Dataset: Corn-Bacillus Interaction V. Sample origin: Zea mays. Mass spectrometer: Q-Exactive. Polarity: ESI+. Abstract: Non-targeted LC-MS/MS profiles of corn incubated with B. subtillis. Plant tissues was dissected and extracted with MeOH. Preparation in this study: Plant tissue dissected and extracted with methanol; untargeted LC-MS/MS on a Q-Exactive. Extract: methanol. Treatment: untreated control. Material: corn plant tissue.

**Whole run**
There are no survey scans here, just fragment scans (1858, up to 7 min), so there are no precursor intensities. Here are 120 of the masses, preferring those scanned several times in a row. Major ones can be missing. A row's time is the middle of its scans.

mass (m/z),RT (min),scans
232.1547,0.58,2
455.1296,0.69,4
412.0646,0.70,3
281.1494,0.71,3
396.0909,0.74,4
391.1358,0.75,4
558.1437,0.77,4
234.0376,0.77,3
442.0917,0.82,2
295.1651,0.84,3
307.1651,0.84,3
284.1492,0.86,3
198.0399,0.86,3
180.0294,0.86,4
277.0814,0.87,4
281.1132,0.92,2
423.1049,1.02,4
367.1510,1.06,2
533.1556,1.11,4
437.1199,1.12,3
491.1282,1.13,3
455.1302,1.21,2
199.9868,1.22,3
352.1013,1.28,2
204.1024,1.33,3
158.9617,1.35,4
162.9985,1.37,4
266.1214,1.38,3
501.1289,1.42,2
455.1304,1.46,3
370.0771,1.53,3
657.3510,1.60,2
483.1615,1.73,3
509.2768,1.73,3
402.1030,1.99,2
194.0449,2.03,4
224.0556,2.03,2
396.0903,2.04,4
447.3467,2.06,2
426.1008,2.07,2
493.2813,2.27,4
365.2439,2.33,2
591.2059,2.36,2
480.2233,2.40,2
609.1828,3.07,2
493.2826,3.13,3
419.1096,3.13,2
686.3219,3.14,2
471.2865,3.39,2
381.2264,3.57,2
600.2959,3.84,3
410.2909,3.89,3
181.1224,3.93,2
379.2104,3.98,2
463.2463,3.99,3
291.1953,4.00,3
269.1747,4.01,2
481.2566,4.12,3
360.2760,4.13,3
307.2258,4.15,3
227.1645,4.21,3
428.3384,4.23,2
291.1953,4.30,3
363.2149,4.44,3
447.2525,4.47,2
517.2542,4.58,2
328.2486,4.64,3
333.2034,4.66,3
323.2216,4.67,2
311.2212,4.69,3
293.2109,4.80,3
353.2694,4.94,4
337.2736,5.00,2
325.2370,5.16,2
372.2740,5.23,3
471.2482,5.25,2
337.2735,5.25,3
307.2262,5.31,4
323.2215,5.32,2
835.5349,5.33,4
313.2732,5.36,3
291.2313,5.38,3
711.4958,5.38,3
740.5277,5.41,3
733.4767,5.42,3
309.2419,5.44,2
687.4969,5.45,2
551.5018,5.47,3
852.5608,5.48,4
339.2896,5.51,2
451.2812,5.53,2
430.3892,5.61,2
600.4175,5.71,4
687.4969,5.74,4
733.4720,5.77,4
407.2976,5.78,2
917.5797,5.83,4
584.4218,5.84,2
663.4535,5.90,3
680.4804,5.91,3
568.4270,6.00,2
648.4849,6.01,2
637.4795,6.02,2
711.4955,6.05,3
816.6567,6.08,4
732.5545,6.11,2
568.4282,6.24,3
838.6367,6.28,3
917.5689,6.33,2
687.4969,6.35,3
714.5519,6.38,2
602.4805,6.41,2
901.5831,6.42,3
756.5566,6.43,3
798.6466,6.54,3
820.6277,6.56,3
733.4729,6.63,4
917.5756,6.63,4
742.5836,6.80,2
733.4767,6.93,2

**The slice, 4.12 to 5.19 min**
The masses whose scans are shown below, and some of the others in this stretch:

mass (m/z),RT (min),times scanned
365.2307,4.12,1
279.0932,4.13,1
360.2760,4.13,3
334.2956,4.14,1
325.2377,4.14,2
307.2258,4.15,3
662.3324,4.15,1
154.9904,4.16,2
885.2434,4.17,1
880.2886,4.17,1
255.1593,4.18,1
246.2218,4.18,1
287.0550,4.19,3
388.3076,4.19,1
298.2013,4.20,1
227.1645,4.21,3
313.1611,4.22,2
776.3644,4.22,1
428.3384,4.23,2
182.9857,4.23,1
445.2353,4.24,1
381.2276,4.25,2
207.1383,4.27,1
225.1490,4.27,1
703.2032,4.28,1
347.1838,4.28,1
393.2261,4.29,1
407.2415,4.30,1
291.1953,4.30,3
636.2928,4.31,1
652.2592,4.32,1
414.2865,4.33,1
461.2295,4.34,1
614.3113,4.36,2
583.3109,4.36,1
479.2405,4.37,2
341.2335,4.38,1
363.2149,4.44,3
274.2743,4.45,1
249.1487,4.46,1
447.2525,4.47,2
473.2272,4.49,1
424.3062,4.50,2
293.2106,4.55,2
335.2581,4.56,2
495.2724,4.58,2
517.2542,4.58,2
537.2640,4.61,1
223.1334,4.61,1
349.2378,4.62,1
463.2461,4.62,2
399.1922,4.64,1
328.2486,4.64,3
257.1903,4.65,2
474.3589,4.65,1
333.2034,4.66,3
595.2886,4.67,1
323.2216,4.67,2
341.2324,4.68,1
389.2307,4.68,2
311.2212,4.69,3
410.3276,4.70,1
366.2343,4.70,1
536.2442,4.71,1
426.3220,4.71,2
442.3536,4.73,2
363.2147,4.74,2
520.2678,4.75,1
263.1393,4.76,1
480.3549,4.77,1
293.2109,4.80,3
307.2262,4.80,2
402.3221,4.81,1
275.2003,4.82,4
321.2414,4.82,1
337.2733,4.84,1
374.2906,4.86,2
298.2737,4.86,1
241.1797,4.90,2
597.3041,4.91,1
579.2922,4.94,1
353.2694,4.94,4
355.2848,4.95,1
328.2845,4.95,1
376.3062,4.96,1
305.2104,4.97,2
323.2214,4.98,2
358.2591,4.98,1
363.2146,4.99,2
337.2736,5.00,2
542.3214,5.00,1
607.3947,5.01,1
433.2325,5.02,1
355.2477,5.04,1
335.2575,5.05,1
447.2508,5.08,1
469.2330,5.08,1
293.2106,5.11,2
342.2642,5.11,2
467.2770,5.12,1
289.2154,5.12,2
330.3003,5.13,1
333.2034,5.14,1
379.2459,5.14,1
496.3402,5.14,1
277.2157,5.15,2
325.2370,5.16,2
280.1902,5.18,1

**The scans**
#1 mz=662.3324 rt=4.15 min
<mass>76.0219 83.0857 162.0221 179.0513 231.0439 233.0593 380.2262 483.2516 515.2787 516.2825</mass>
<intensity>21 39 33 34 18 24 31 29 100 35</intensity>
Ion formula probably C30H52N3O11S+. This scan alone may not settle the call.
Annotated peaks: 76.0219: C2H6NS+; 83.0857: C6H11+; 162.0221: C5H8NO3S+; 179.0513: C8H9N3S+•; 515.2787: C25H43N2O7S+

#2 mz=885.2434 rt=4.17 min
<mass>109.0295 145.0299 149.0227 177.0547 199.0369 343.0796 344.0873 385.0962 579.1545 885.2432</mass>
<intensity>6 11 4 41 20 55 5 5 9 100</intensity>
[M+Na]+ of C40H46O21; a weak lead is COc1cc(C=CC(=O)OCC2OC(COC(C)=O)(OC3OC(COC(C)=O)C(O)C(OC(C)=O)C3OC(C)=O)C(OC(=O)C=Cc3ccc(O)c(OC)c3)C2O)ccc1O or something close to it.
Annotated peaks: 149.0227: C8H5O3+; 177.0547: C10H9O3+; 199.0369: C10H8NaO3+; 885.2432: C40H46NaO21+ precursor

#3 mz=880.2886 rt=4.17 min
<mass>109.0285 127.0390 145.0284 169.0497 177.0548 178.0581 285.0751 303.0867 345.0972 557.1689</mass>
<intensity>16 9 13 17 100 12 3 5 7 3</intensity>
Appears at about the same time as scan 2, and together they fit one molecule, C40H46O21, as [M+Na]+ there and [M+NH4]+ here. [M+NH4]+ of C40H46O21; a weak lead is COc1cc(C=CC(=O)OCC2OC(COC(C)=O)(OC3OC(COC(C)=O)C(O)C(OC(C)=O)C3OC(C)=O)C(OC(=O)C=Cc3ccc(O)c(OC)c3)C2O)ccc1O or something close to it.
Annotated peaks: 109.0285: C6H5O2+; 127.0390: C6H7O3+; 145.0284: C9H5O2+; 169.0497: C8H9O4+; 177.0548: C10H9O3+; 303.0867: C16H15O6+; 345.0972: C18H17O7+

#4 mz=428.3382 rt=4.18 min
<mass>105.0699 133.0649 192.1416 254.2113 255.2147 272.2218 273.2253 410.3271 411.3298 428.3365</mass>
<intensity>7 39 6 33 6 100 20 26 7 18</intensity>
Ion formula probably C24H46NO5+. This scan alone may not settle the call.
Annotated peaks: 105.0699: C8H9+; 133.0649: C9H9O+; 254.2113: C15H28NO2+; 272.2218: C15H30NO3+; 410.3271: C24H44NO4+; 428.3365: C24H46NO5+ precursor

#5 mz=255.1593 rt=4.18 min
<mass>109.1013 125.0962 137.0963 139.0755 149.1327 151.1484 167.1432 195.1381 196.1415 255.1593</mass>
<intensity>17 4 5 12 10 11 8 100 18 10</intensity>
C14H23O4+; most likely C14H22O4 as [M+H]+. No structure assigned.
Annotated peaks: 109.1013: C8H13+; 125.0962: C8H13O+; 137.0963: C9H13O+; 139.0755: C8H11O2+; 149.1327: C11H17+; 151.1484: C11H19+; 167.1432: C11H19O+; 195.1381: C12H19O2+; 255.1593: C14H23O4+ precursor

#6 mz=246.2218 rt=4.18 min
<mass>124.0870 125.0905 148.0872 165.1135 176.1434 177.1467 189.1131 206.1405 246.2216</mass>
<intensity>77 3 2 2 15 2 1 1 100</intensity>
The ion is C17H28N+. Possibly formed in the source.

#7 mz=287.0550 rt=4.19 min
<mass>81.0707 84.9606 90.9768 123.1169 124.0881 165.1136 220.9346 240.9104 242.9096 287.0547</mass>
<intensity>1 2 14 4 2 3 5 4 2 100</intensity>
Ion formula probably C15H11O6+. This spectrum alone may not be enough to confirm it.

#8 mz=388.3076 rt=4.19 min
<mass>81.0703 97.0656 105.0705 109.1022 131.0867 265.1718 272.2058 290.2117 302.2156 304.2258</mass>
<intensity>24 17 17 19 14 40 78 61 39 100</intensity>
The ion is C21H42NO5+. This scan alone may not settle the call.
Annotated peaks: 81.0703: C6H9+; 97.0656: C6H9O+; 105.0705: C8H9+; 109.1022: C8H13+; 290.2117: C18H28NO2+; 304.2258: C19H30NO2+

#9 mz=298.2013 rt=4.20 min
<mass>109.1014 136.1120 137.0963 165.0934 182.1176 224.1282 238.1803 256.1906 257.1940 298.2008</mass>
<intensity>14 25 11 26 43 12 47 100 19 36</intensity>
Ion formula probably C16H28NO4+.
Annotated peaks: 109.1014: C8H13+; 136.1120: C9H14N+; 137.0963: C9H13O+; 182.1176: C10H16NO2+; 224.1282: C12H18NO3+; 238.1803: C14H24NO2+; 256.1906: C14H26NO3+; 298.2008: C16H28NO4+ precursor

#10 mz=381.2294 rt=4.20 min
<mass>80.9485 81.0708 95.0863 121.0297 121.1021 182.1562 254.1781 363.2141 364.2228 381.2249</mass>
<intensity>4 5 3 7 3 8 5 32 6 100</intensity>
By mass alone: 121.1021 C9H13+, 95.0863 C7H11+, 81.0708 C6H9+. No confident formula. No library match.

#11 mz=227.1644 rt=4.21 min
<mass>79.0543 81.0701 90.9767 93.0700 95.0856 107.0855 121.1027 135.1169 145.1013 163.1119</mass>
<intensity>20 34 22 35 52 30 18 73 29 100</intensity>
C13H23O3+; most likely C13H22O3 as [M+H]+. No structure assigned.
Annotated peaks: 79.0543: C6H7+; 81.0701: C6H9+; 93.0700: C7H9+; 95.0856: C7H11+; 107.0855: C8H11+; 135.1169: C10H15+; 145.1013: C11H13+; 163.1119: C11H15O+

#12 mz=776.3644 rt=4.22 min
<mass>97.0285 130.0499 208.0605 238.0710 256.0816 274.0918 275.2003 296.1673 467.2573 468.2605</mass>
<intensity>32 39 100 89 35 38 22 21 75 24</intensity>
By mass alone: 130.0499 C5H8NO3+. No confident formula. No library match.

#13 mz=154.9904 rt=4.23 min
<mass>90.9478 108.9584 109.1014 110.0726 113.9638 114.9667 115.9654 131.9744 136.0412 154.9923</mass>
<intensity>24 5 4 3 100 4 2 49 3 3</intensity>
Likely inorganic or metal-containing ion.

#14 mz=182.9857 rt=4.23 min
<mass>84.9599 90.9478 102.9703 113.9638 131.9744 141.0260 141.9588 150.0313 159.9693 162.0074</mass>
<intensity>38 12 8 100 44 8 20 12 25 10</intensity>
Likely inorganic or metal-containing ion.

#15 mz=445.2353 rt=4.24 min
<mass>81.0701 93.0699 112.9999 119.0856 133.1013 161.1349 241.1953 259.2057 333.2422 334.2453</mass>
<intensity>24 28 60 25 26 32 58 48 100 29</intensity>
C22H38O7P+; most likely C22H37O7P as [M+H]+. No structure assigned.
Annotated peaks: 81.0701: C6H9+; 93.0699: C7H9+; 112.9999: CH6O4P+; 119.0856: C9H11+; 133.1013: C10H13+; 241.1953: C18H25+; 259.2057: C18H27O+; 333.2422: C21H33O3+
Ranked candidates for C22H37O7P [M+H]+: CCC=CCC=CCC=CCC=CCCCCC(=O)OCC(O)COP(=O)(O)OC (in silico) (0.08); CCC=CCC=CCC=CCC=CCCCCC(=O)OC(CO)COP(=O)(O)OC (in silico) (0.03); none of these (0.89)

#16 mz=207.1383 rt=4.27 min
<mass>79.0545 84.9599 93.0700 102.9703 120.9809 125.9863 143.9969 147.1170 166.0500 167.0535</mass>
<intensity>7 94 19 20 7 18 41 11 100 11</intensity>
The ion is C13H19O2+. This scan alone may not settle the call. Some main peaks are unassigned, so the spectrum may be mixed.

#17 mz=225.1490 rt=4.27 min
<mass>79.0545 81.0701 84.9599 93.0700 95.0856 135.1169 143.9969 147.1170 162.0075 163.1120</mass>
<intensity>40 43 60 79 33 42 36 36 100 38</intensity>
Ion formula probably C13H21O3+.
Annotated peaks: 79.0545: C6H7+; 81.0701: C6H9+; 93.0700: C7H9+; 95.0856: C7H11+; 135.1169: C10H15+; 147.1170: C11H15+; 163.1120: C11H15O+

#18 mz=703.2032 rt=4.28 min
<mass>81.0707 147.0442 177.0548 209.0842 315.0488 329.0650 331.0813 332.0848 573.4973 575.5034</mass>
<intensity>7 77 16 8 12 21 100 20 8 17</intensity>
Ion formula probably C37H35O14+.
Annotated peaks: 81.0707: C6H9+; 147.0442: C9H7O2+; 177.0548: C10H9O3+; 315.0488: C16H11O7+; 329.0650: C17H13O7+; 331.0813: C17H15O7+

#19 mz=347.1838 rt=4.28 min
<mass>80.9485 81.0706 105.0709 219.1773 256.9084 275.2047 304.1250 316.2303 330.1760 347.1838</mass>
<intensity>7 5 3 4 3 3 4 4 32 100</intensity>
The ion is C18H28NaO5+. Another ion of the same compound would help confirm this.

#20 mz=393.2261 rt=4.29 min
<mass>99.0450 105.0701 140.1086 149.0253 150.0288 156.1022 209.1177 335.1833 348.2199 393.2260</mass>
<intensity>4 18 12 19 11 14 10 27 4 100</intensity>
Ion formula probably C22H33O6+. This scan alone may not settle the call.

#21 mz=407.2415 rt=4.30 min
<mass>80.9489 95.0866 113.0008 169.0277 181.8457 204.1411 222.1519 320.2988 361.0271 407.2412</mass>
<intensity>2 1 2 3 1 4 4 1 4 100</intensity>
Ion formula probably C21H36NaO6+. This scan alone may not settle the call.

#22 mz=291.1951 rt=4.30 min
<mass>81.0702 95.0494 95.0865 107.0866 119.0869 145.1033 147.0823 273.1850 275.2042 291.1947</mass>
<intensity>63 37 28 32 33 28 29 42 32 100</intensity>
The ion is C18H27O3+. This scan alone may not settle the call.

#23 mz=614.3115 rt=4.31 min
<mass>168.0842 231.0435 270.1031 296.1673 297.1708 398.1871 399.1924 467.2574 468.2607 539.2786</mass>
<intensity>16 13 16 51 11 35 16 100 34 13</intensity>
C29H48N3O9S+; most likely C29H47N3O9S as [M+H]+. No structure assigned. Another ion of the same compound would help confirm this.
Annotated peaks: 168.0842: C9H14NS+; 270.1031: C18H12N3+; 296.1673: C16H26NO2S+; 398.1871: C19H30N2O5S+•; 467.2574: C24H39N2O5S+; 539.2786: C27H43N2O7S+

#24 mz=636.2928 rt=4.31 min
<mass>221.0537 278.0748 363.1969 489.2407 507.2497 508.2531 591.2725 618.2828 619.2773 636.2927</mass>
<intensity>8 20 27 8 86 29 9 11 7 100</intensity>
Comes out with scan 23, and together they fit one molecule, C29H47N3O9S, as [M+H]+ there and [M+Na]+ here. The ion is then C29H47N3NaO9S+.
Annotated peaks: 221.0537: C8H10N2NaO4+; 507.2497: C24H40N2NaO6S+; 591.2725: C28H44N2NaO8S+; 618.2828: C29H45N3NaO8S+; 636.2927: C29H47N3NaO9S+ precursor

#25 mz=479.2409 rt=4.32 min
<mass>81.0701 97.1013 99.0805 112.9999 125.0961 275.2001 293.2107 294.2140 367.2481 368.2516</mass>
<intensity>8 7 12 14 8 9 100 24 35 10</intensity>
By mass alone: 97.1013 C7H13+, 81.0701 C6H9+. No confident formula. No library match.

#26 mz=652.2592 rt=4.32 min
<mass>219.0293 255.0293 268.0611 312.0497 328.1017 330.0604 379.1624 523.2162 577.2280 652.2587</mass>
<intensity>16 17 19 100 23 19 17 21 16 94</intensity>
Neutral losses: C2H5NO2 to 577.2280, C5H7NO3 to 523.2162. No confident formula. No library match.

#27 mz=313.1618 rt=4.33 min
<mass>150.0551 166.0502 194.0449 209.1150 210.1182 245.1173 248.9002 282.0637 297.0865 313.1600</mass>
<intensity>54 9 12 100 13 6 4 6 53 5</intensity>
Ion formula probably C14H26NaO6+. Another ion of the same compound would help confirm this. Some main peaks are unassigned, so the spectrum may be mixed.

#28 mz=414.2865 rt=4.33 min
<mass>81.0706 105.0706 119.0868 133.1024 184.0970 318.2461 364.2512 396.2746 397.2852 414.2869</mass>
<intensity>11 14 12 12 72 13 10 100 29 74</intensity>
Ion formula probably C22H40NO6+.
Annotated peaks: 81.0706: C6H9+; 105.0706: C8H9+; 184.0970: C9H14NO3+; 396.2746: C22H38NO5+; 414.2869: C22H40NO6+ precursor
Ranked candidates for C22H39NO6 [M+H]+: C=NC(CO)(C(=O)O)C(O)C(O)CC=CCCCCCCC(=O)CCCCCC (0.15); none of these (0.85)

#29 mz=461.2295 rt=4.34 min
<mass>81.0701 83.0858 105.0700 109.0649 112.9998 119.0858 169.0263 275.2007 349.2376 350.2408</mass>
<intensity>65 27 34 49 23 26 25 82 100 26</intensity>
By mass alone: 119.0858 C9H11+, 105.0700 C8H9+, 83.0858 C6H11+, 81.0701 C6H9+. No confident formula. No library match.

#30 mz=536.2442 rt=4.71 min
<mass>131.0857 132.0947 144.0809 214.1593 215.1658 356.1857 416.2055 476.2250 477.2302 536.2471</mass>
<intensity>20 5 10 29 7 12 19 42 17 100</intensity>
Neutral losses: C2H4O2 to 476.2250. By mass alone: 144.0809 C10H10N+, 131.0857 C10H11+. No confident formula. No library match.

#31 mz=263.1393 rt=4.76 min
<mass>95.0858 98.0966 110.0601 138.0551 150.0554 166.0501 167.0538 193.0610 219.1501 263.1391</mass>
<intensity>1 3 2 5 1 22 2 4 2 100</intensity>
The ion is C14H19N2O3+.
Annotated peaks: 95.0858: C7H11+; 98.0966: C6H12N+; 110.0601: C6H8NO+; 138.0551: C7H8NO2+; 150.0554: C8H8NO2+; 166.0501: C8H8NO3+; 193.0610: C9H9N2O3+; 219.1501: C13H19N2O+; 263.1391: C14H19N2O3+ precursor

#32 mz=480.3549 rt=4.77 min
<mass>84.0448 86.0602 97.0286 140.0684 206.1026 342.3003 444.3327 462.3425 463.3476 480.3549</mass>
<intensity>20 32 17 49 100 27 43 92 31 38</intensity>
C24H50NO8+; most likely C24H49NO8 as [M+H]+. No structure assigned.
Annotated peaks: 84.0448: C4H6NO+; 86.0602: C4H8NO+; 97.0286: C5H5O2+; 206.1026: C8H16NO5+; 342.3003: C20H40NO3+; 444.3327: C24H46NO6+; 462.3425: C24H48NO7+; 480.3549: C24H50NO8+ precursor

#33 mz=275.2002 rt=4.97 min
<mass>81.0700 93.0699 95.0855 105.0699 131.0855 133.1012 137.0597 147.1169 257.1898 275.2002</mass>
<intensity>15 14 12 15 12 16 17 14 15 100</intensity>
The ion is C18H27O2+.
Annotated peaks: 81.0700: C6H9+; 93.0699: C7H9+; 95.0855: C7H11+; 105.0699: C8H9+; 131.0855: C10H11+; 133.1012: C10H13+; 137.0597: C8H9O2+; 147.1169: C11H15+; 257.1898: C18H25O+; 275.2002: C18H27O2+ precursor

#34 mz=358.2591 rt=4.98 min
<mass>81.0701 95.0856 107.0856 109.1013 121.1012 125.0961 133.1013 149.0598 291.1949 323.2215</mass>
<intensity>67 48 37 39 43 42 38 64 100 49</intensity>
The ion is C19H36NO5+.
Annotated peaks: 81.0701: C6H9+; 95.0856: C7H11+; 107.0856: C8H11+; 109.1013: C8H13+; 121.1012: C9H13+; 125.0961: C8H13O+; 133.1013: C10H13+; 149.0598: C9H9O2+; 291.1949: C18H27O3+; 323.2215: C19H31O4+

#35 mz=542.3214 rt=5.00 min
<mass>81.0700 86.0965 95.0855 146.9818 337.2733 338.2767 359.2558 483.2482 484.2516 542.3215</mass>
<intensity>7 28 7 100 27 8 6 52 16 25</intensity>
C26H50NNaO7P+; most likely C26H50NO7P as [M+Na]+. No structure assigned.
Annotated peaks: 81.0700: C6H9+; 86.0965: C5H12N+; 95.0855: C7H11+; 146.9818: C2H5NaO4P+; 359.2558: C21H36NaO3+; 483.2482: C23H41NaO7P+; 542.3215: C26H50NNaO7P+ precursor

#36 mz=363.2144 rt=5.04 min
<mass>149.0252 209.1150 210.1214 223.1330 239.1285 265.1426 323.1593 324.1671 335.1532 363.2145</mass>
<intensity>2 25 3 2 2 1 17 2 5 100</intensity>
The ion is C19H32NaO5+. Another ion of the same compound would help confirm this.
Annotated peaks: 209.1150: C10H18NaO3+; 223.1330: C13H19O3+; 239.1285: C13H19O4+; 363.2145: C19H32NaO5+ precursor

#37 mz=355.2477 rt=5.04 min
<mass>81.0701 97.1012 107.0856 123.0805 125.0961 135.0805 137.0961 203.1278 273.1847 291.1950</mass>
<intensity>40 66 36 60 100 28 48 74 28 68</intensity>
C20H35O5+; most likely C20H34O5 as [M+H]+. No structure assigned.
Annotated peaks: 81.0701: C6H9+; 97.1012: C7H13+; 107.0856: C8H11+; 123.0805: C8H11O+; 125.0961: C8H13O+; 135.0805: C9H11O+; 137.0961: C9H13O+; 203.1278: C10H19O4+; 273.1847: C18H25O2+; 291.1950: C18H27O3+

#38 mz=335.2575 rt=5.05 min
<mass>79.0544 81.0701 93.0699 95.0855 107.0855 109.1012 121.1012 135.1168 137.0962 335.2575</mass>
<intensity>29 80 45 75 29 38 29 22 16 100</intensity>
The ion is C21H35O3+. Possibly formed in the source.
Annotated peaks: 79.0544: C6H7+; 81.0701: C6H9+; 93.0699: C7H9+; 95.0855: C7H11+; 107.0855: C8H11+; 109.1012: C8H13+; 121.1012: C9H13+; 135.1168: C10H15+; 137.0962: C9H13O+; 335.2575: C21H35O3+ precursor

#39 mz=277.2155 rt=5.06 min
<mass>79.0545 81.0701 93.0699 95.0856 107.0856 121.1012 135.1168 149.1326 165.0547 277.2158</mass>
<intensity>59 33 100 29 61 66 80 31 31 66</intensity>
The ion is C18H29O2+.
Annotated peaks: 79.0545: C6H7+; 81.0701: C6H9+; 93.0699: C7H9+; 95.0856: C7H11+; 107.0856: C8H11+; 121.1012: C9H13+; 135.1168: C10H15+; 149.1326: C11H17+; 277.2158: C18H29O2+ precursor

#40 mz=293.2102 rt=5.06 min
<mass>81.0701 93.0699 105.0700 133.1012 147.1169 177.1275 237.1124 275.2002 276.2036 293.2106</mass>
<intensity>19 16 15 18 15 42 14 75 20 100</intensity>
The ion is C18H29O3+.
Annotated peaks: 81.0701: C6H9+; 93.0699: C7H9+; 105.0700: C8H9+; 133.1012: C10H13+; 147.1169: C11H15+; 177.1275: C12H17O+; 275.2002: C18H27O2+; 293.2106: C18H29O3+ precursor

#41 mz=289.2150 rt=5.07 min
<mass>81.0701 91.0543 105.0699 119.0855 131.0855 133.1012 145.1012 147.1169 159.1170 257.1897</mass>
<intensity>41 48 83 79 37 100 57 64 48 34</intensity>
Formula only (level 4): C19H28O2, [M+H]+.
Annotated peaks: 81.0701: C6H9+; 91.0543: C7H7+; 105.0699: C8H9+; 119.0855: C9H11+; 131.0855: C10H11+; 133.1012: C10H13+; 145.1012: C11H13+; 147.1169: C11H15+; 159.1170: C12H15+; 257.1897: C18H25O+

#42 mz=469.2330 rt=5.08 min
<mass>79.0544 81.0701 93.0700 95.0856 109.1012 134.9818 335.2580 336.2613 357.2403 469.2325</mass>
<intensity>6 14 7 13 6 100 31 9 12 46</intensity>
C22H39NaO7P+; most likely C22H39O7P as [M+Na]+. No structure assigned.
Annotated peaks: 79.0544: C6H7+; 81.0701: C6H9+; 93.0700: C7H9+; 95.0856: C7H11+; 109.1012: C8H13+; 134.9818: CH5NaO4P+; 335.2580: C21H35O3+; 469.2325: C22H39NaO7P+ precursor

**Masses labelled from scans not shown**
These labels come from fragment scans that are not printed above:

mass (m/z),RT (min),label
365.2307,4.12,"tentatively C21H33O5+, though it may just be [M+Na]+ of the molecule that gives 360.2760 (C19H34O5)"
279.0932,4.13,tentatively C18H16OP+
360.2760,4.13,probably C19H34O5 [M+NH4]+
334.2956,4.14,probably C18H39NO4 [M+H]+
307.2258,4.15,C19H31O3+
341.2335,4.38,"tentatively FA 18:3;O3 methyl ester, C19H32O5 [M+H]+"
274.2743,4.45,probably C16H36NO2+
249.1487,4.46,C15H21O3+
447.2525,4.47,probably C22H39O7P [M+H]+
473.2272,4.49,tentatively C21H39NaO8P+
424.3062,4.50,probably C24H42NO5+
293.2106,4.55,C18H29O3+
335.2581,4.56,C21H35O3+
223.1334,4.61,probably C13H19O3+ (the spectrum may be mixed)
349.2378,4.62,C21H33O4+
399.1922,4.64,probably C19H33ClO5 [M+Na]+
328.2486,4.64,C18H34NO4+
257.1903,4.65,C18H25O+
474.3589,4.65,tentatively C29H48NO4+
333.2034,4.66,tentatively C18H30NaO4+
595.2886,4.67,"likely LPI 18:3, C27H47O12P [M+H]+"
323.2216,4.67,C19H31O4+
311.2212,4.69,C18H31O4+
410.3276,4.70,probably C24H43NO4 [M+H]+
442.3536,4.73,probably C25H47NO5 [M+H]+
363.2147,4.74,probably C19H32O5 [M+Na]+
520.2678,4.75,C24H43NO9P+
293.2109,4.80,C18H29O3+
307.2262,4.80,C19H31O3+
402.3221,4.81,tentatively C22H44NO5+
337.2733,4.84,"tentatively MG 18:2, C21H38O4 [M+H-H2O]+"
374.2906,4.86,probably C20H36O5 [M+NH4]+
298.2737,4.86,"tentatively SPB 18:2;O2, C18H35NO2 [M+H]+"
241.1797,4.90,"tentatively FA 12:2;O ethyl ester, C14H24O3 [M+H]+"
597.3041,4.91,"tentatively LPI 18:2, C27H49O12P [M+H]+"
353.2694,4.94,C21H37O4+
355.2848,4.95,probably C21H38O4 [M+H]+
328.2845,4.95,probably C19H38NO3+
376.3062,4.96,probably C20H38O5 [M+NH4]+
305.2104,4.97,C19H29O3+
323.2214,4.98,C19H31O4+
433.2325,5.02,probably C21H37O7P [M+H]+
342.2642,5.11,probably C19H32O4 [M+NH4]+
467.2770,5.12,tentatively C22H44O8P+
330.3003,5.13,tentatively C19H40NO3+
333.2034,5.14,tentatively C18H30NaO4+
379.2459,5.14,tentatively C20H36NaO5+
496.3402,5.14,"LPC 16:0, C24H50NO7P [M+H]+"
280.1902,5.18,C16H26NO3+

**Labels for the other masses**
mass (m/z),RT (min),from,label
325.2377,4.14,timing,probably [M+H-H2O]+ of the molecule that gives 360.2760 (C19H34O5)
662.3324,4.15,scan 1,tentatively C30H52N3O11S+
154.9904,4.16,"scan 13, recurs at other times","probably an inorganic or metal-containing ion (perhaps background, or a peak's tail)"
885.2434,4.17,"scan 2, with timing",probably [M+Na]+ of the molecule that gives 880.2886 (C40H46O21)
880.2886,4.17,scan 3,"tentatively COc1cc(C=CC(=O)OCC2OC(COC(C)=O)(OC3OC(COC(C)=O)C(O)C(OC(C)=O)C3OC(C)=O)C(OC(=O)C=Cc3ccc(O)c(OC)c3)C2O)ccc1O or an isomer, C40H46O21 [M+NH4]+"
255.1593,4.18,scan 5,probably C14H22O4 [M+H]+
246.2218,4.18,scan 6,probably C17H28N+
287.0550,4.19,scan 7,tentatively C15H11O6+
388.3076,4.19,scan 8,probably C21H42NO5+
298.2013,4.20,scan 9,tentatively C16H28NO4+
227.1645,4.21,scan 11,probably C13H22O3 [M+H]+
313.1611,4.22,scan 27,tentatively C14H26NaO6+ (the spectrum may be mixed)
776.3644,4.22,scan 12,unknown
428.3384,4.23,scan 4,tentatively C24H46NO5+
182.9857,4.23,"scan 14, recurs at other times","probably an inorganic or metal-containing ion (perhaps background, or a peak's tail)"
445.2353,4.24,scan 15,probably C22H37O7P [M+H]+
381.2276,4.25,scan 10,unknown
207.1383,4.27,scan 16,probably C13H19O2+ (the spectrum may be mixed)
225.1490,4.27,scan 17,tentatively C13H21O3+
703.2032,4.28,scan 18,tentatively C37H35O14+
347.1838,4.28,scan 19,probably C18H28NaO5+
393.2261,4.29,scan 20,tentatively C22H33O6+
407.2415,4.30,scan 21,tentatively C21H36NaO6+
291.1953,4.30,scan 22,probably C18H27O3+
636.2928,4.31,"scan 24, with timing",probably [M+Na]+ of the molecule that gives 614.3113 (C29H47N3O9S)
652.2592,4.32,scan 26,unknown
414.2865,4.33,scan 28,tentatively C22H40NO6+
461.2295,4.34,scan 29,unknown
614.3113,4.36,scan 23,probably C29H47N3O9S [M+H]+
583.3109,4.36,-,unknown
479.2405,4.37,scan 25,unknown
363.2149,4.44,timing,probably [M+Na]+ of the molecule that gives 341.2335 (tentatively FA 18:3;O3 methyl ester)
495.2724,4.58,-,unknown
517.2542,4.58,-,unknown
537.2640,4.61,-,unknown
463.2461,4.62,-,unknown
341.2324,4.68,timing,probably [M+H]+ of the molecule that gives 363.2147 (C19H32O5)
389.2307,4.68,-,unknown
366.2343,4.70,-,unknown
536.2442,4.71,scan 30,unknown
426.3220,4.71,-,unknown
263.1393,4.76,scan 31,C14H19N2O3+
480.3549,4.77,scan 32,probably C24H49NO8 [M+H]+
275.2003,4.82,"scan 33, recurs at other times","C18H27O2+ (perhaps background, or a peak's tail)"
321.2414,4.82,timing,probably [M+H-2H2O]+ of the molecule that gives 374.2906 (C20H36O5)
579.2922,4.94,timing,probably [M+H-H2O]+ of the molecule that gives 597.3041 (tentatively LPI 18:2)
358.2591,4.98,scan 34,C19H36NO5+
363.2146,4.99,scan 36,probably C19H32NaO5+
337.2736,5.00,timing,probably [M+H-H2O]+ of the molecule that gives 355.2848 (C21H38O4)
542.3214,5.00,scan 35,probably C26H50NO7P [M+Na]+
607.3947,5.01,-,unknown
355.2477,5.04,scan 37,probably C20H34O5 [M+H]+
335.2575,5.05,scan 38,C21H35O3+
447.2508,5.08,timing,probably [M+H]+ of the molecule that gives 469.2330 (C22H39O7P)
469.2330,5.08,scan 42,probably C22H39O7P [M+Na]+
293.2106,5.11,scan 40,C18H29O3+
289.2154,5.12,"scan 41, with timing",probably [M+H-2H2O]+ of the molecule that gives 342.2642 (C19H32O4)
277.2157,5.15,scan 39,C18H29O2+
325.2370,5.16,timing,probably [M+H]+ of the molecule that gives 342.2642 (C19H32O4)

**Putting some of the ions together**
- At 4.13 min, 2 masses probably come from one molecule, C19H34O5: 360.2760 [M+NH4]+ and 325.2377 [M+H-H2O]+.
- At 4.17 min, 2 masses probably come from one molecule, tentatively COc1cc(C=CC(=O)OCC2OC(COC(C)=O)(OC3OC(COC(C)=O)C(O)C(OC(C)=O)C3OC(C)=O)C(OC(=O)C=Cc3ccc(O)c(OC)c3)C2O)ccc1O or an isomer (C40H46O21): 880.2886 [M+NH4]+ and 885.2434 [M+Na]+.
- At 4.36 min, 2 masses probably come from one molecule, C29H47N3O9S: 614.3113 [M+H]+ and 636.2928 [M+Na]+.
- At 4.38 min, 2 masses probably come from one molecule, tentatively FA 18:3;O3 methyl ester (C19H32O5): 341.2335 [M+H]+ and 363.2149 [M+Na]+.
- At 4.74 min, 2 masses probably come from one molecule, C19H32O5: 363.2147 [M+Na]+ and 341.2324 [M+H]+.
- At 4.86 min, 2 masses probably come from one molecule, C20H36O5: 374.2906 [M+NH4]+ and 321.2414 [M+H-2H2O]+.
- At 4.91 min, 2 masses probably come from one molecule, tentatively LPI 18:2 (C27H49O12P): 597.3041 [M+H]+ and 579.2922 [M+H-H2O]+.
- At 4.95 min, 2 masses probably come from one molecule, C21H38O4: 355.2848 [M+H]+ and 337.2736 [M+H-H2O]+.
- At 5.08 min, 2 masses probably come from one molecule, C22H39O7P: 469.2330 [M+Na]+ and 447.2508 [M+H]+.
- At 5.11 min, 3 masses probably come from one molecule, C19H32O4: 342.2642 [M+NH4]+, 325.2370 [M+H]+ and 289.2154 [M+H-2H2O]+.